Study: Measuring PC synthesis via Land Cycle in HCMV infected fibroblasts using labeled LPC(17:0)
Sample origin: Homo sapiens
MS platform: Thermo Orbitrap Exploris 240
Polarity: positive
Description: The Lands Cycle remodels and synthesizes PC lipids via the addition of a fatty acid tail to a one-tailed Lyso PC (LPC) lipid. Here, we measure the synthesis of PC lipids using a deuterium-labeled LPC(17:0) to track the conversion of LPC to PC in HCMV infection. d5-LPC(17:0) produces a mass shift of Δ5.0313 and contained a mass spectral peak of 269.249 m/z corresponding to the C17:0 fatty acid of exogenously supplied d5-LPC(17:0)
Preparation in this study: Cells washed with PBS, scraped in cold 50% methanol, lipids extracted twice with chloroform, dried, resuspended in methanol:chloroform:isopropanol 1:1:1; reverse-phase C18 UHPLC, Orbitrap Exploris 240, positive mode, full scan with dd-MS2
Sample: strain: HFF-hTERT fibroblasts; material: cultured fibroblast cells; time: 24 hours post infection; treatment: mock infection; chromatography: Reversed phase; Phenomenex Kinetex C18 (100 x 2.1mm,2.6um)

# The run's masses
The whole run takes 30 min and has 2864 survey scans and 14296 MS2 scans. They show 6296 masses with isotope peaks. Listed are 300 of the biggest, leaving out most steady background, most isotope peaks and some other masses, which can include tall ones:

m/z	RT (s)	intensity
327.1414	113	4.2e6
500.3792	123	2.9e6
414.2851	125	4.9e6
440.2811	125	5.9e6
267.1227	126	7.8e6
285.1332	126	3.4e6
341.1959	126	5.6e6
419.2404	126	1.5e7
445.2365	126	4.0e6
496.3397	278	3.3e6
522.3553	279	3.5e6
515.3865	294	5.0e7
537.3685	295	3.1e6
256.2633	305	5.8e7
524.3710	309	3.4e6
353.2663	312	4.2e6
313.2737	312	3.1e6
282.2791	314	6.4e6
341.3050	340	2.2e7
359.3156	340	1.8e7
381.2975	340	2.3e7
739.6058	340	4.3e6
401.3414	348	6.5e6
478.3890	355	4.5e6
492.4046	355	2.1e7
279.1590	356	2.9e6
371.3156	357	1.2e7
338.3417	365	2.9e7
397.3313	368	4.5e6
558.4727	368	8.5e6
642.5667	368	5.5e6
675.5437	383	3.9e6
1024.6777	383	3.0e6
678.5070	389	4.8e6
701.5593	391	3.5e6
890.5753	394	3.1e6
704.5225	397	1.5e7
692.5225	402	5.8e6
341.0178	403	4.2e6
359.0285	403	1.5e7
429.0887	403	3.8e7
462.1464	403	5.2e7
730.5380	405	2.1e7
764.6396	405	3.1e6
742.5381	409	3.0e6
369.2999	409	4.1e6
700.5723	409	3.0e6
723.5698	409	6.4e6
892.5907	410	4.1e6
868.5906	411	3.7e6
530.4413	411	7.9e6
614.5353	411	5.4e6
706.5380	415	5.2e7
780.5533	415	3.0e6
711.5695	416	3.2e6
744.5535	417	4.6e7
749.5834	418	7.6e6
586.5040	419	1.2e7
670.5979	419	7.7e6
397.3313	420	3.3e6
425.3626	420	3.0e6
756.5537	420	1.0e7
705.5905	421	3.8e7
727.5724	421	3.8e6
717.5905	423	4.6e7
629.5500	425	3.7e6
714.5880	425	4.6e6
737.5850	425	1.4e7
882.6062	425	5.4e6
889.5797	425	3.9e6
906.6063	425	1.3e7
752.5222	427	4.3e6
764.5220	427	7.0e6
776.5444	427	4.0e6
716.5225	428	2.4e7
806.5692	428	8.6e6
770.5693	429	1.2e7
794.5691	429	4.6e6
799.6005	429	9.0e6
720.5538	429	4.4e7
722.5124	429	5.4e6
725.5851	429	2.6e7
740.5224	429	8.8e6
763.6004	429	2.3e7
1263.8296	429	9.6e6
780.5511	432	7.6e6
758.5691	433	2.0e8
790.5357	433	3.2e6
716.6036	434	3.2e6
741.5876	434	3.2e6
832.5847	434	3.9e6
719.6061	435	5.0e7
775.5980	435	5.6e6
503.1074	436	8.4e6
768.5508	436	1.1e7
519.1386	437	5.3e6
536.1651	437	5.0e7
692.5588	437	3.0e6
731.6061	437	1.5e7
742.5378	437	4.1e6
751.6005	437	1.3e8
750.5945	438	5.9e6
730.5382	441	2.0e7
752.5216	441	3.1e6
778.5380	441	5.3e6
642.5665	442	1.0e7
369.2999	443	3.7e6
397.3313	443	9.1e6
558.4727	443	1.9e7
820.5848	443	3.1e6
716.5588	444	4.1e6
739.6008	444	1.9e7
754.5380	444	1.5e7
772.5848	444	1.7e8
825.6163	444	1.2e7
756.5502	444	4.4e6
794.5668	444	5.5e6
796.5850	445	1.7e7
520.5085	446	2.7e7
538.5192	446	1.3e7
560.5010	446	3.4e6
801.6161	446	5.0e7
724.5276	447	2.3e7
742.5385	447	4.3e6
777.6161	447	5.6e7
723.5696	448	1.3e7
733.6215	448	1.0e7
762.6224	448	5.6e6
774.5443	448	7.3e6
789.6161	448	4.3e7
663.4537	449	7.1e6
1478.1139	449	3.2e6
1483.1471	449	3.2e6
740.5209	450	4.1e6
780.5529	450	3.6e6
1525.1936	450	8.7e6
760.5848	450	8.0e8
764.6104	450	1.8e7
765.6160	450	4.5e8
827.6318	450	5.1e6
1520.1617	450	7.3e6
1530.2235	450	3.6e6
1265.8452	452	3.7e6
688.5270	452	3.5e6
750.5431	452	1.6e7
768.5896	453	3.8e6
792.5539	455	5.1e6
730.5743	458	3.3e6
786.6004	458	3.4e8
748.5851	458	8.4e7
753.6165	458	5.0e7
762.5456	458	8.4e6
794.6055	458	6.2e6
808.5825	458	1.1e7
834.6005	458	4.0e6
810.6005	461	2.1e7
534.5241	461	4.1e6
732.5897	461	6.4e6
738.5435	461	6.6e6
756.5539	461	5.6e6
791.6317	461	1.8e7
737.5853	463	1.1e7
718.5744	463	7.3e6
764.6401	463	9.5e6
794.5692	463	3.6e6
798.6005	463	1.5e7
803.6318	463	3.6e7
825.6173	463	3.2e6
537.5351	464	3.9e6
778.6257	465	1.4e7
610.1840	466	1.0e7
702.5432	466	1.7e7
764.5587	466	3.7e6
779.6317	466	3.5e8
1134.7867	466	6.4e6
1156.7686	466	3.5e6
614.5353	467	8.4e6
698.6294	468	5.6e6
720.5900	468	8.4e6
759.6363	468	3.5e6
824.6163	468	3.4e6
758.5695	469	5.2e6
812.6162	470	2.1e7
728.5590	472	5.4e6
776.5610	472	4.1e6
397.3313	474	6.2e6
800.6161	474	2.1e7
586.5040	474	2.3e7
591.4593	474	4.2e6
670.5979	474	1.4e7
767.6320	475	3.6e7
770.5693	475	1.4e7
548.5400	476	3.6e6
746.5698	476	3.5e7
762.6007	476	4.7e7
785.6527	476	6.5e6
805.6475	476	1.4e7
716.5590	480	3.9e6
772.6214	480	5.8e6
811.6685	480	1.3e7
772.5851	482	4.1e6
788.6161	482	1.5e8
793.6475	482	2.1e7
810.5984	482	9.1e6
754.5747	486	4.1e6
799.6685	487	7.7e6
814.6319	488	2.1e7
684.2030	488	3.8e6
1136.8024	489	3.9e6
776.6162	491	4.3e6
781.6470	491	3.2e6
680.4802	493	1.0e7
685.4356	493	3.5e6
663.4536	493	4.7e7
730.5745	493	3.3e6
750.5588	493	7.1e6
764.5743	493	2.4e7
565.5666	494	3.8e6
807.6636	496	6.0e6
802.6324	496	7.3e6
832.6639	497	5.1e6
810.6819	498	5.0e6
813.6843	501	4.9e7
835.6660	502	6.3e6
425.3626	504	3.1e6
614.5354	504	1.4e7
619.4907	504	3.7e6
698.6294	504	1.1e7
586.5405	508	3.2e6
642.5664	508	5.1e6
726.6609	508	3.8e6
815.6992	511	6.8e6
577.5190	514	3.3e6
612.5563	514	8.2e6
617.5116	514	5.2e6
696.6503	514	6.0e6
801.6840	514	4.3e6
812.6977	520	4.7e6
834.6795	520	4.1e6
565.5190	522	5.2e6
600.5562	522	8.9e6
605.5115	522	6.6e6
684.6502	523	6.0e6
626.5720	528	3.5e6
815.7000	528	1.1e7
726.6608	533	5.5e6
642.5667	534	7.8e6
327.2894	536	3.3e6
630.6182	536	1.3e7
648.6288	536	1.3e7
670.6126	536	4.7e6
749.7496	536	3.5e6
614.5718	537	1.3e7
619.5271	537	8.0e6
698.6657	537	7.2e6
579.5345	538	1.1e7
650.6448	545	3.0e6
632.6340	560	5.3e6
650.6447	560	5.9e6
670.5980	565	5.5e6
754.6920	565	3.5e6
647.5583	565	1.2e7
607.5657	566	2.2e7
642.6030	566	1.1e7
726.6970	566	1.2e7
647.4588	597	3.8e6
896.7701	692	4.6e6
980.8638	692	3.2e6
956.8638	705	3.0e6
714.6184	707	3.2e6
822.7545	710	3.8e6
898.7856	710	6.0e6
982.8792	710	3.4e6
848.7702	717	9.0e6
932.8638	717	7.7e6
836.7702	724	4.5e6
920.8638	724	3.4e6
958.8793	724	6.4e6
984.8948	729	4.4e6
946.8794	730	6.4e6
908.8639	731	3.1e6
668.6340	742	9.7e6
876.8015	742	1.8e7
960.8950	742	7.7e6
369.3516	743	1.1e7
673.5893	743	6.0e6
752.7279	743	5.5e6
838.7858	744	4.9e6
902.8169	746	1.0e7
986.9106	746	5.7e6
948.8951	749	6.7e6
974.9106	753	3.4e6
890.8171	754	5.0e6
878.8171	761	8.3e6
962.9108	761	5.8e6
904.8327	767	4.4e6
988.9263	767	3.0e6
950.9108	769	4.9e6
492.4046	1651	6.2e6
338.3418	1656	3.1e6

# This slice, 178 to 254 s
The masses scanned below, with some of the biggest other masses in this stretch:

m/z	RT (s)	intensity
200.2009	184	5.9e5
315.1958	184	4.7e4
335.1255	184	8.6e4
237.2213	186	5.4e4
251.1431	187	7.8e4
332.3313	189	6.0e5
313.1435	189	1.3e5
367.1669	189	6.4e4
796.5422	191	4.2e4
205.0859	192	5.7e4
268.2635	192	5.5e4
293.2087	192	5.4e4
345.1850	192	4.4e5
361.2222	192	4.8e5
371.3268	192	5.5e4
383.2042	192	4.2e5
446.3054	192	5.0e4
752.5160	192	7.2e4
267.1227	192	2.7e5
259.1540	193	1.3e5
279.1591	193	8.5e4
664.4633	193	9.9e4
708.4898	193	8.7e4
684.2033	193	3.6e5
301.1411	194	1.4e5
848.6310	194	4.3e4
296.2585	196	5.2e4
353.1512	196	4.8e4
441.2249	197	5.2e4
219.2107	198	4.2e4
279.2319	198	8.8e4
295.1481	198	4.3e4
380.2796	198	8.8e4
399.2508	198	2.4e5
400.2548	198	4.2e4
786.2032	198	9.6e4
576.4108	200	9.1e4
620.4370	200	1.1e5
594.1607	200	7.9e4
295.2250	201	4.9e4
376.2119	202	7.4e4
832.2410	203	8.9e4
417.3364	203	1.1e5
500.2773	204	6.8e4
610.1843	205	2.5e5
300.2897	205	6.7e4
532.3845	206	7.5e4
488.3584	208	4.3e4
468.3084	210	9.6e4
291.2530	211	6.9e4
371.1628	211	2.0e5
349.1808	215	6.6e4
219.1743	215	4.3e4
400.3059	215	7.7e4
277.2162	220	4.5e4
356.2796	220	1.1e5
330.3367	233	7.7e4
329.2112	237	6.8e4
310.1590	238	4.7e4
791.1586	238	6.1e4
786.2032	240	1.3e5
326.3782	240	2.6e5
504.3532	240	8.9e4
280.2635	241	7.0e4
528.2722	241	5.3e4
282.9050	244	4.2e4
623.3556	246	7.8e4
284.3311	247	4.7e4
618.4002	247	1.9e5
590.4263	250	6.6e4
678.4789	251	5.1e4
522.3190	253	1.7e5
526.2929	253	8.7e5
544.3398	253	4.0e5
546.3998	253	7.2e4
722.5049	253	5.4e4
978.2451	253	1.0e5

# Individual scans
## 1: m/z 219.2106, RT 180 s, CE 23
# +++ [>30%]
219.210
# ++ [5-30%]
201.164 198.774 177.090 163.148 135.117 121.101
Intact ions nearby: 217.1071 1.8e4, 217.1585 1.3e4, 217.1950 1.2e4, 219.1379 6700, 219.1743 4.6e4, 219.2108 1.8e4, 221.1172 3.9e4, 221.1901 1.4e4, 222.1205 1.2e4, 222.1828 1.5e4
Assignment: Best ion formula, uncertain: C16H27+. The spectrum may be mixed.

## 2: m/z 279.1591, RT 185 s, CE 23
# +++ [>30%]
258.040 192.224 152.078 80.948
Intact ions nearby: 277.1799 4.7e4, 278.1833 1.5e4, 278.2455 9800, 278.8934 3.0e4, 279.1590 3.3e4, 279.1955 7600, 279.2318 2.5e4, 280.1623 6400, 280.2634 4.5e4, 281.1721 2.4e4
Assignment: Best ion formula, uncertain: C16H23O4+. The spectrum may be mixed.

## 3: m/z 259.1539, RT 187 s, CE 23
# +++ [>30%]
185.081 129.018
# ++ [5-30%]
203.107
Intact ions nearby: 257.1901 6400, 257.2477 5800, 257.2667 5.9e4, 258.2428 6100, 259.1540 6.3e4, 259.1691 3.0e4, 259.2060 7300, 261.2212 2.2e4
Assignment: Best ion formula, uncertain: C13H23O5+.
Peaks:
m/z 129.018 C5H5O4+
m/z 185.081 C9H13O4+

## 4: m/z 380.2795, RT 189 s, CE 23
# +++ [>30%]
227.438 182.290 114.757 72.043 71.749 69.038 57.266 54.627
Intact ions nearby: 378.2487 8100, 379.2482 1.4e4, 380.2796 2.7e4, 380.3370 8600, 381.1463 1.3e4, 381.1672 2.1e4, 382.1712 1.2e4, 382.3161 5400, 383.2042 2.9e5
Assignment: Best ion formula, uncertain: C22H38NO4+. A better scan would help confirm this. Much of the strong signal is not assigned to this ion.

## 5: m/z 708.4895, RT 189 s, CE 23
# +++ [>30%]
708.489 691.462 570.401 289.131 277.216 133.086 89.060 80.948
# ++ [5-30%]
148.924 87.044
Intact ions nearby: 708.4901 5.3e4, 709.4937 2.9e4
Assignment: Ion formula C36H70NO12+; adduct and structure open.
Peaks:
m/z 87.044 C4H7O2+
m/z 89.060 C4H9O2+
m/z 133.086 C6H13O3+
m/z 277.216 C18H29O2+
m/z 289.131 C16H19NO4+•
m/z 691.462 C36H67O12+
m/z 708.489 C36H70NO12+ precursor

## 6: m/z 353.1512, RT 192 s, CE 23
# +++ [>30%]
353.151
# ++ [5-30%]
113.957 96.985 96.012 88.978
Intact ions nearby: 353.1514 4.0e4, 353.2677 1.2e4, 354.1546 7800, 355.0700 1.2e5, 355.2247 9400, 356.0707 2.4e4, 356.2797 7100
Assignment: Ion formula C20H26KO3+; adduct and structure open. Another ion of the same compound would help confirm this.

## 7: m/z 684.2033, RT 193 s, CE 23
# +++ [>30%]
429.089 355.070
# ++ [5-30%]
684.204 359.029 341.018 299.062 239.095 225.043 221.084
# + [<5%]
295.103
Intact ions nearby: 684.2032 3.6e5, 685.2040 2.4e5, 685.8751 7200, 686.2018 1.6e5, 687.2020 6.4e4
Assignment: Likely siloxane background ion.

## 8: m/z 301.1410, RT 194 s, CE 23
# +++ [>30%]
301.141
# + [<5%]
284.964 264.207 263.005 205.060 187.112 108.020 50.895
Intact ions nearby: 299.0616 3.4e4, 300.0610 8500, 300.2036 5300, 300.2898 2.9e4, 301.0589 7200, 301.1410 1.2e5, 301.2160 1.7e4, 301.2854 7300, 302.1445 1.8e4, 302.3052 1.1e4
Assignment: Ion formula C16H22NaO4+; adduct and structure open. A better scan would help confirm this.

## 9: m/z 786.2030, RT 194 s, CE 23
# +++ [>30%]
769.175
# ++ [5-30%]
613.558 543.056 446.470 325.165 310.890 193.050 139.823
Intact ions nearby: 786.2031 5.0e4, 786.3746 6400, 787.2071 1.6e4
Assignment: Tentatively O=C1OCCOC(=O)c2ccc(cc2)C(=O)OCCOC(=O)c2ccc(cc2)C(=O)OCCOC(=O)c2ccc(cc2)C(=O)OCCOC(=O)c2ccc1cc2 (C40H32O16, [M+NH4]+). A better scan would help confirm this.
Peaks:
m/z 193.050 C10H9O4+
m/z 543.056 C28H15O12+
m/z 769.175 C40H33O16+
Possible structures for C40H32O16 [M+NH4]+ (probability):
0.67 O=C1OCCOC(=O)c2ccc(cc2)C(=O)OCCOC(=O)c2ccc(cc2)C(=O)OCCOC(=O)c2ccc(cc2)C(=O)OCCOC(=O)c2ccc1cc2
0.33 not listed

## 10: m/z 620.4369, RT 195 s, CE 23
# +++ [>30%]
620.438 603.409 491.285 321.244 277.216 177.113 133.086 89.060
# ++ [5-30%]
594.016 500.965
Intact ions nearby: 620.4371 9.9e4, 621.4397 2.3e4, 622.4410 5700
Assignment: Ion formula C32H62NO10+; adduct and structure open. Class: Benzene and substituted derivatives.
Peaks:
m/z 89.060 C4H9O2+
m/z 133.086 C6H13O3+
m/z 177.113 C8H17O4+
m/z 277.216 C18H29O2+
m/z 491.285 C24H43O10+
m/z 603.409 C32H59O10+
m/z 620.438 C32H62NO10+ precursor

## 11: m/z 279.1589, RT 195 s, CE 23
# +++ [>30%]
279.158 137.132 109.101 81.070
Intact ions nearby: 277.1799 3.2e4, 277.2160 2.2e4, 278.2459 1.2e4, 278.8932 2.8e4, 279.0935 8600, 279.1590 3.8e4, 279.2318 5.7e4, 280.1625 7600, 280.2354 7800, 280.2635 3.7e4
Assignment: Ion formula C16H23O4+; adduct and structure open.
Peaks:
m/z 81.070 C6H9+
m/z 109.101 C8H13+
m/z 137.132 C10H17+
m/z 279.158 C16H23O4+ precursor

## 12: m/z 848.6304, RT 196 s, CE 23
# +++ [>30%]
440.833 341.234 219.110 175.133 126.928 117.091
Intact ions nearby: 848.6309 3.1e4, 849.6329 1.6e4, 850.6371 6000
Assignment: Ion formula C42H90NO15+; adduct and structure open. Class: Organooxygen compounds. A better scan would help confirm this.
Peaks:
m/z 117.091 C6H13O2+
m/z 175.133 C9H19O3+
m/z 341.234 C22H31NO2+•

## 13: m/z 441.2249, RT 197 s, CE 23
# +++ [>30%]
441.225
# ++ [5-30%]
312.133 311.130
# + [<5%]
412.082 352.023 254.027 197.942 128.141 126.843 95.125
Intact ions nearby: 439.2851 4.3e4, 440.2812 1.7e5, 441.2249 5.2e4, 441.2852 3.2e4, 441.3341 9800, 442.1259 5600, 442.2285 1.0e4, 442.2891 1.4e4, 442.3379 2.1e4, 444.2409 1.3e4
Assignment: Best ion formula, uncertain: C24H34NaO6+. A better scan would help confirm this.

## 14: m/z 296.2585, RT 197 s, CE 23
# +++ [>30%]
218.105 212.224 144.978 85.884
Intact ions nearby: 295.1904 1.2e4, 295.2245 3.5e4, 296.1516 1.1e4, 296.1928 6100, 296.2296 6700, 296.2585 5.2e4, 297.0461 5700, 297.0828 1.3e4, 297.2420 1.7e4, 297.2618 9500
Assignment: Best ion formula, uncertain: C18H34NO2+. Much of the strong signal is not assigned to this ion.

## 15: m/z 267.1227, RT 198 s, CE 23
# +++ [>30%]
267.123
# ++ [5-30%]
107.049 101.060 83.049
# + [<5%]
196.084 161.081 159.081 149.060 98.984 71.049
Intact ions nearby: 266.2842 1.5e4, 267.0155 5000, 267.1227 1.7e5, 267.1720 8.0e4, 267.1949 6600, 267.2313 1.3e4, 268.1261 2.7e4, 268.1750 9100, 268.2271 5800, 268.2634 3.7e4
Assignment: Ion formula C14H19O5+; adduct and structure open.
Peaks:
m/z 71.049 C4H7O+
m/z 83.049 C5H7O+
m/z 101.060 C5H9O2+
m/z 107.049 C7H7O+
m/z 149.060 C9H9O2+
m/z 159.081 C11H11O+
m/z 161.081 C7H13O4+
m/z 267.123 C14H19O5+ precursor

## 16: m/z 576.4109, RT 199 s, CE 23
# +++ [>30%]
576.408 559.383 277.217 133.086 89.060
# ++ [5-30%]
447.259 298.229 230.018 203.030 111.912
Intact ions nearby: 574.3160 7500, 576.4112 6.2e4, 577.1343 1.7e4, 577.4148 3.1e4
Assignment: Tentatively Anapoe-X-114, CC(C)(C)CC(C)(C)c1ccc(OCCOCCOCCOCCOCCOCCOCCOCCO)cc1 (C30H54O9, [M+NH4]+). A better scan would help confirm this.
Peaks:
m/z 89.060 C4H9O2+
m/z 133.086 C6H13O3+
m/z 277.217 C18H29O2+
m/z 298.229 C21H30O+•
m/z 447.259 C22H39O9+
m/z 559.383 C30H55O9+
m/z 576.408 C30H58NO9+ precursor
Possible structures for C30H54O9 [M+NH4]+ (probability):
0.69 Anapoe-X-114, CC(C)(C)CC(C)(C)c1ccc(OCCOCCOCCOCCOCCOCCOCCOCCO)cc1
0.05 CCCCCCCCc1ccc(OCCOCCOCCOCCOCCOCCOCCOCCO)cc1
0.26 not listed

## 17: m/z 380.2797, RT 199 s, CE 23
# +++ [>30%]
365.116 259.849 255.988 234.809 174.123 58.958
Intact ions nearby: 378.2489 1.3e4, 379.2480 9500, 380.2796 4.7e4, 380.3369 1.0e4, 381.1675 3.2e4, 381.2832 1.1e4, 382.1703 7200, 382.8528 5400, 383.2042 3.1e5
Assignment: Best ion formula, uncertain: C22H38NO4+. A better scan would help confirm this. Much of the strong signal is not assigned to this ion.

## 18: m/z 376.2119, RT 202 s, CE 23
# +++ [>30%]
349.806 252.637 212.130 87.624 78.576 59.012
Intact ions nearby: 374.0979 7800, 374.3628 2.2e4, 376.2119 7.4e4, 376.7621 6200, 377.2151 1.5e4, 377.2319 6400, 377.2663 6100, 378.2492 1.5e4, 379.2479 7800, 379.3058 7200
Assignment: Best ion formula, uncertain: C21H30NO5+. Another ion of the same compound would help confirm this. Much of the strong signal is not assigned to this ion.

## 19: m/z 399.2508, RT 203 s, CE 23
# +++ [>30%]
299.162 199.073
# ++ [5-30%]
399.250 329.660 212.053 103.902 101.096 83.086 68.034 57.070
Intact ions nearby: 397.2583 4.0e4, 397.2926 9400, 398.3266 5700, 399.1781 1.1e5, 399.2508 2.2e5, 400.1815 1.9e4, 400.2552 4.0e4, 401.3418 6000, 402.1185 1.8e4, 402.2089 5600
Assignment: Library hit: Tri(butoxyethyl)phosphate; C18H39O7P; [M+H]+; CCCCOCCOP(=O)(OCCOCCCC)OCCOCCCC. Compound class: Organic phosphoric acids and derivatives.
Peaks:
m/z 57.070 C4H9+
m/z 83.086 C6H11+
m/z 101.096 C6H13O+
m/z 199.073 C6H16O5P+
m/z 299.162 C12H28O6P+
m/z 399.250 C18H40O7P+ precursor

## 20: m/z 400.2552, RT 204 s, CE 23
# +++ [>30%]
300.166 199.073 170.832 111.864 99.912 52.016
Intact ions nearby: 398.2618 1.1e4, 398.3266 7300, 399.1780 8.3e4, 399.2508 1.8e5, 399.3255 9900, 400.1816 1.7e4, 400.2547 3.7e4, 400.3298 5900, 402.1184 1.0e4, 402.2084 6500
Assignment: Best ion formula, uncertain: C18H40O7P+. The selected precursor is its M+1 isotope peak.

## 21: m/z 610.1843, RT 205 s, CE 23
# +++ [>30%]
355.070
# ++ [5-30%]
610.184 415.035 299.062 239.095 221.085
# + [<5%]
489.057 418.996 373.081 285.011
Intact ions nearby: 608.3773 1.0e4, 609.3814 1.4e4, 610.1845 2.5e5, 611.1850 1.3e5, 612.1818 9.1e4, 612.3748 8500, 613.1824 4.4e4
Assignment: Likely siloxane background ion.

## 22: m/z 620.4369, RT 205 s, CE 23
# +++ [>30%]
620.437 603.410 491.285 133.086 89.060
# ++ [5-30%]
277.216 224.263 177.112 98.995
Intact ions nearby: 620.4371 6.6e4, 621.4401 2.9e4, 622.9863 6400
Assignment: Ion formula C32H62NO10+; adduct and structure open. Class: Benzene and substituted derivatives.
Peaks:
m/z 89.060 C4H9O2+
m/z 133.086 C6H13O3+
m/z 177.112 C8H17O4+
m/z 277.216 C18H29O2+
m/z 491.285 C24H43O10+
m/z 603.410 C32H59O10+
m/z 620.437 C32H62NO10+ precursor

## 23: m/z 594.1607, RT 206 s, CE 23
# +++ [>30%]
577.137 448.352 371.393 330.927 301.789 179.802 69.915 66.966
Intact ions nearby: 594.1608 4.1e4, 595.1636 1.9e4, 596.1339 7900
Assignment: Best ion formula, uncertain: C30H28NO12+. A better scan would help confirm this. Much of the strong signal is not assigned to this ion.

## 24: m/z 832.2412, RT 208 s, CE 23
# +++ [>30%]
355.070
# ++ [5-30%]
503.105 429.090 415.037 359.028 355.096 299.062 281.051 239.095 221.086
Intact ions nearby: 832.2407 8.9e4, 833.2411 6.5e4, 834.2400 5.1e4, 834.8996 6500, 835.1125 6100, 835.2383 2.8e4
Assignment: Likely siloxane background ion.

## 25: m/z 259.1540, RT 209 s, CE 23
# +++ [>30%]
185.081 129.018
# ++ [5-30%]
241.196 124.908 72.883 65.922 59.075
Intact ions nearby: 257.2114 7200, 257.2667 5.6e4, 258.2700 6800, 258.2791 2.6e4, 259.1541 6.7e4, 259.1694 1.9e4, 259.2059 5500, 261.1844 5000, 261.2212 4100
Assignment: C13H23O5+; most likely C13H22O5 as [M+H]+. No structure assigned. A better scan would help confirm this.
Peaks:
m/z 129.018 C5H5O4+
m/z 185.081 C9H13O4+
Possible structures for C13H22O5 [M+H]+ (probability):
0.07 dibutyl 3-oxopentanedioate, CCCCOC(=O)CC(=O)CC(=O)OCCCC
0.04 dibutyl 2-acetylpropanedioate, CCCCOC(=O)C(C(C)=O)C(=O)OCCCC
0.89 not listed

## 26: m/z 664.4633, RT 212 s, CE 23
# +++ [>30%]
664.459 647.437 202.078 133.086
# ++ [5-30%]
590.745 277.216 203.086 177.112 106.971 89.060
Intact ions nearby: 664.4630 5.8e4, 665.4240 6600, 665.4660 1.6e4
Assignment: C34H66NO11+; most likely C34H62O11 as [M+NH4]+. No structure assigned. Class: Benzene and substituted derivatives.
Peaks:
m/z 89.060 C4H9O2+
m/z 133.086 C6H13O3+
m/z 177.112 C8H17O4+
m/z 202.078 C16H10+•
m/z 203.086 C16H11+
m/z 277.216 C18H29O2+
m/z 647.437 C34H63O11+
m/z 664.459 C34H66NO11+ precursor
Possible structures for C34H62O11 [M+NH4]+ (probability):
0.50 Oxtoxynol-10, CC(C)(C)CC(C)(C)c1ccc(OCCOCCOCCOCCOCCOCCOCCOCCOCCOCCO)cc1
0.04 CCCCCC(C)(C)c1ccc(OCCOCCOCCOCCOCCOCCOCCOCCOCCOCCO)cc1
0.46 not listed

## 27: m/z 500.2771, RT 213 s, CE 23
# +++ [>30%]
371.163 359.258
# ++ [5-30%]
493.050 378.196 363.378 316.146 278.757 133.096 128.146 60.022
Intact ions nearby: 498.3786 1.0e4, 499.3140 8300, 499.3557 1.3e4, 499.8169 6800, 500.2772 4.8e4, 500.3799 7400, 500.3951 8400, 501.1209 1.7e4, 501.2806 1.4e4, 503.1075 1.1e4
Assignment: Fragments are those of a lysophosphatidylethanolamine. Mass fits LPE 20:5, C25H42NO7P, as [M+H]+.
Peaks:
m/z 359.258 C23H35O3+
m/z 371.163 C18H28O6P+
m/z 378.196 C21H31O4P+•

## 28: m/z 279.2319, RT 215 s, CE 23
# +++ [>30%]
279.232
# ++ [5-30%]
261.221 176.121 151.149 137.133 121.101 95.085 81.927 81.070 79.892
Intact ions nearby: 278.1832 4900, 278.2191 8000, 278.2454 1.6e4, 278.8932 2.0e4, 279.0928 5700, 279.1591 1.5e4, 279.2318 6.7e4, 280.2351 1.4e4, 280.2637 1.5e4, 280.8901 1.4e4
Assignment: Ion formula C18H31O2+; adduct and structure open.
Peaks:
m/z 81.070 C6H9+
m/z 95.085 C7H11+
m/z 121.101 C9H13+
m/z 137.133 C10H17+
m/z 261.221 C18H29O+
m/z 279.232 C18H31O2+ precursor

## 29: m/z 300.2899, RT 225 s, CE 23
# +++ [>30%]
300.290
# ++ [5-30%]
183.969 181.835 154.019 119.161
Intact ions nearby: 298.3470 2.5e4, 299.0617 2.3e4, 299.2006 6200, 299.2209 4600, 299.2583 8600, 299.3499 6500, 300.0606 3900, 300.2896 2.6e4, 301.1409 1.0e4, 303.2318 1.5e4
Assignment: Best ion formula, uncertain: C18H38NO2+. Much of the strong signal is not assigned to this ion.

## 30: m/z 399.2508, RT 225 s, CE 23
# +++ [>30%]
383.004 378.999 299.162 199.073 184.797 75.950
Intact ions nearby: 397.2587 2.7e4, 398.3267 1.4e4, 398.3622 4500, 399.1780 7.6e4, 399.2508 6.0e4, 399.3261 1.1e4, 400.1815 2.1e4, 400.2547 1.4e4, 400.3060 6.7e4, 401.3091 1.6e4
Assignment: Tentatively Tri(butoxyethyl)phosphate, CCCCOCCOP(=O)(OCCOCCCC)OCCOCCCC (C18H39O7P, [M+H]+). The spectrum may be mixed.

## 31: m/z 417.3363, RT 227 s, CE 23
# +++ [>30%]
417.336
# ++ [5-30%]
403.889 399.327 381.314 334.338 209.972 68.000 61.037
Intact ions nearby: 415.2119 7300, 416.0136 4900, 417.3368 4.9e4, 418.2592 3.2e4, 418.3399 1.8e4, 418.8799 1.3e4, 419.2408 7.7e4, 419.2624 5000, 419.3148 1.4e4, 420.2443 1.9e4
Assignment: C27H45O3+; most likely C27H44O3 as [M+H]+. No structure assigned.

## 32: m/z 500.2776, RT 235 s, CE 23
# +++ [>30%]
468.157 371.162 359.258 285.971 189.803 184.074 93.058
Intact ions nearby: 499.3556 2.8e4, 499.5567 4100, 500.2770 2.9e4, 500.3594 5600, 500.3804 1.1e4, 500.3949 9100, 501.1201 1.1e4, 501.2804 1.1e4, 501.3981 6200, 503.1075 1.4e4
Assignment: Best ion formula, uncertain: C25H43NO7P+. A better scan would help confirm this.
Peaks:
m/z 184.074 C5H15NO4P+
m/z 359.258 C23H35O3+
m/z 371.162 C18H28O6P+

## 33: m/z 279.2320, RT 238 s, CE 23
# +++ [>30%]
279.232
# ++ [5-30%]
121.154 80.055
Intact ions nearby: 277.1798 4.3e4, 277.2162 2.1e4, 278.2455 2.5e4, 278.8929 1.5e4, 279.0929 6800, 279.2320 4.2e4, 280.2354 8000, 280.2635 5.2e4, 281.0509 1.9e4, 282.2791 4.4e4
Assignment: Best ion formula, uncertain: C18H31O2+. A better scan would help confirm this.

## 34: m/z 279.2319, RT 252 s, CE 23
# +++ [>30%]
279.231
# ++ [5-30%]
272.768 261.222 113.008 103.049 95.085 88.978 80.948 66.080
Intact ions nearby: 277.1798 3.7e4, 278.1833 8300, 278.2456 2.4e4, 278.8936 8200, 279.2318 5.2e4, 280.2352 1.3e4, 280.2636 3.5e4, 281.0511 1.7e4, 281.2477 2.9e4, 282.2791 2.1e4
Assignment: Best ion formula, uncertain: C18H31O2+.

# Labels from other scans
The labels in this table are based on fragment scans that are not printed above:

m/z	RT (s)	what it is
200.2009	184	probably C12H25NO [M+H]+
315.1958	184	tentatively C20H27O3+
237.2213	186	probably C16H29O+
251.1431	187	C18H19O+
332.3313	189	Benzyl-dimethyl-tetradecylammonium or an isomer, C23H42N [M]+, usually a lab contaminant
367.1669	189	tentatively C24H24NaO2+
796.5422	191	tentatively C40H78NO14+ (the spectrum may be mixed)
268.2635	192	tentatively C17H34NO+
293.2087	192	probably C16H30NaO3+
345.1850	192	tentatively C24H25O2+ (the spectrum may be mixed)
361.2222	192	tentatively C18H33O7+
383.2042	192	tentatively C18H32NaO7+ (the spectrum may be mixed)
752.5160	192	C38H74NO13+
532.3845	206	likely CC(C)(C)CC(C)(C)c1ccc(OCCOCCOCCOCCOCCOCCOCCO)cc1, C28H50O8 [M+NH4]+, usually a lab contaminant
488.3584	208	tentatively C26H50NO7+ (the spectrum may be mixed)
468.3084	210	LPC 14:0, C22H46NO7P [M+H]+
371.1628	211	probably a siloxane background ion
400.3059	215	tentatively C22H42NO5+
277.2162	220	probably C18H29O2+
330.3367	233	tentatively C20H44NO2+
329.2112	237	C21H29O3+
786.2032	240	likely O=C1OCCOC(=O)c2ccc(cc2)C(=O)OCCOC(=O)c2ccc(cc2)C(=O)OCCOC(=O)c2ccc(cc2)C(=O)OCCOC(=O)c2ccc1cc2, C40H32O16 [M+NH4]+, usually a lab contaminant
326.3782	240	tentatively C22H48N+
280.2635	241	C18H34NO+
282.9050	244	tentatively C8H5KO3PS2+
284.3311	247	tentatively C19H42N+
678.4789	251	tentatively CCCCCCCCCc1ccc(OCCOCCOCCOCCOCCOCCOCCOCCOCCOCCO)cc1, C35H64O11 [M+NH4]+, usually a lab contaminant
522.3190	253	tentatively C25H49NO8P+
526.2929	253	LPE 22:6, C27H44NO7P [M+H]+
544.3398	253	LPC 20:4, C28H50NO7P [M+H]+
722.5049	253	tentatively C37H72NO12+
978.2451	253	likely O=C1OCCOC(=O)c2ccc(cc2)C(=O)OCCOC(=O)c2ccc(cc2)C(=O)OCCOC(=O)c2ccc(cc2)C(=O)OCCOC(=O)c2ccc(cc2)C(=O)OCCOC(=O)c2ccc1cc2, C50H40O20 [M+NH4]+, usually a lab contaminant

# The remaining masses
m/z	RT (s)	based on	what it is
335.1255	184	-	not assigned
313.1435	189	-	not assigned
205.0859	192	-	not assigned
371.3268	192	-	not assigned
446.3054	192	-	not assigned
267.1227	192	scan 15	C14H19O5+
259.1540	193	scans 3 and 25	probably C13H22O5 [M+H]+
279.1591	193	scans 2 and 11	tentatively C16H23O4+ (the spectrum may be mixed)
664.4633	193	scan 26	probably C34H62O11 [M+NH4]+
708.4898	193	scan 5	C36H70NO12+
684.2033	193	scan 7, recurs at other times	probably a siloxane background ion (perhaps background, or a peak's tail)
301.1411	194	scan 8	probably C16H22NaO4+
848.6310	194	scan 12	probably C42H90NO15+
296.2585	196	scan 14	tentatively C18H34NO2+ (the spectrum may be mixed)
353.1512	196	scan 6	probably C20H26KO3+
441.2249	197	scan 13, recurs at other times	tentatively C24H34NaO6+ (perhaps background, or a peak's tail)
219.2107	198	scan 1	tentatively C16H27+ (the spectrum may be mixed)
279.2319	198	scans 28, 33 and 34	C18H31O2+
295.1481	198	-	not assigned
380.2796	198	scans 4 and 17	tentatively C22H38NO4+ (the spectrum may be mixed)
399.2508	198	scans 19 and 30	putatively Tri(butoxyethyl)phosphate, C18H39O7P [M+H]+, usually a lab contaminant
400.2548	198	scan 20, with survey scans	probably an isotope peak of 399.2508
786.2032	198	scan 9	tentatively O=C1OCCOC(=O)c2ccc(cc2)C(=O)OCCOC(=O)c2ccc(cc2)C(=O)OCCOC(=O)c2ccc(cc2)C(=O)OCCOC(=O)c2ccc1cc2, C40H32O16 [M+NH4]+, usually a lab contaminant
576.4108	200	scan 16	tentatively Anapoe-X-114, C30H54O9 [M+NH4]+, usually a lab contaminant
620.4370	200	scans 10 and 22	C32H62NO10+
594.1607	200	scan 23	tentatively C30H28NO12+ (the spectrum may be mixed)
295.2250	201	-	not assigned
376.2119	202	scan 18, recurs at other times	tentatively C21H30NO5+ (the spectrum may be mixed) (perhaps background, or a peak's tail)
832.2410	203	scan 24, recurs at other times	probably a siloxane background ion (perhaps background, or a peak's tail)
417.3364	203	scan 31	probably C27H44O3 [M+H]+
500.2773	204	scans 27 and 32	LPE 20:5, C25H42NO7P [M+H]+
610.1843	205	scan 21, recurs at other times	probably a siloxane background ion (perhaps background, or a peak's tail)
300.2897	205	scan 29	tentatively C18H38NO2+ (the spectrum may be mixed)
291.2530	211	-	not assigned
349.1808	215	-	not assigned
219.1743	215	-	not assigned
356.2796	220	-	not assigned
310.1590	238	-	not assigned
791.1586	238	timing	probably [M+Na]+ of the molecule that gives 786.2032 (C40H32O16), usually a lab contaminant
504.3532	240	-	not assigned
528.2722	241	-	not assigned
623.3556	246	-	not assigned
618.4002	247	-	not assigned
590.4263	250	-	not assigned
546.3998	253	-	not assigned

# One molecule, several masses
- At 240 s, 2 masses probably come from one molecule, likely O=C1OCCOC(=O)c2ccc(cc2)C(=O)OCCOC(=O)c2ccc(cc2)C(=O)OCCOC(=O)c2ccc(cc2)C(=O)OCCOC(=O)c2ccc1cc2 (C40H32O16), usually a lab contaminant: 786.2032 [M+NH4]+ and 791.1586 [M+Na]+.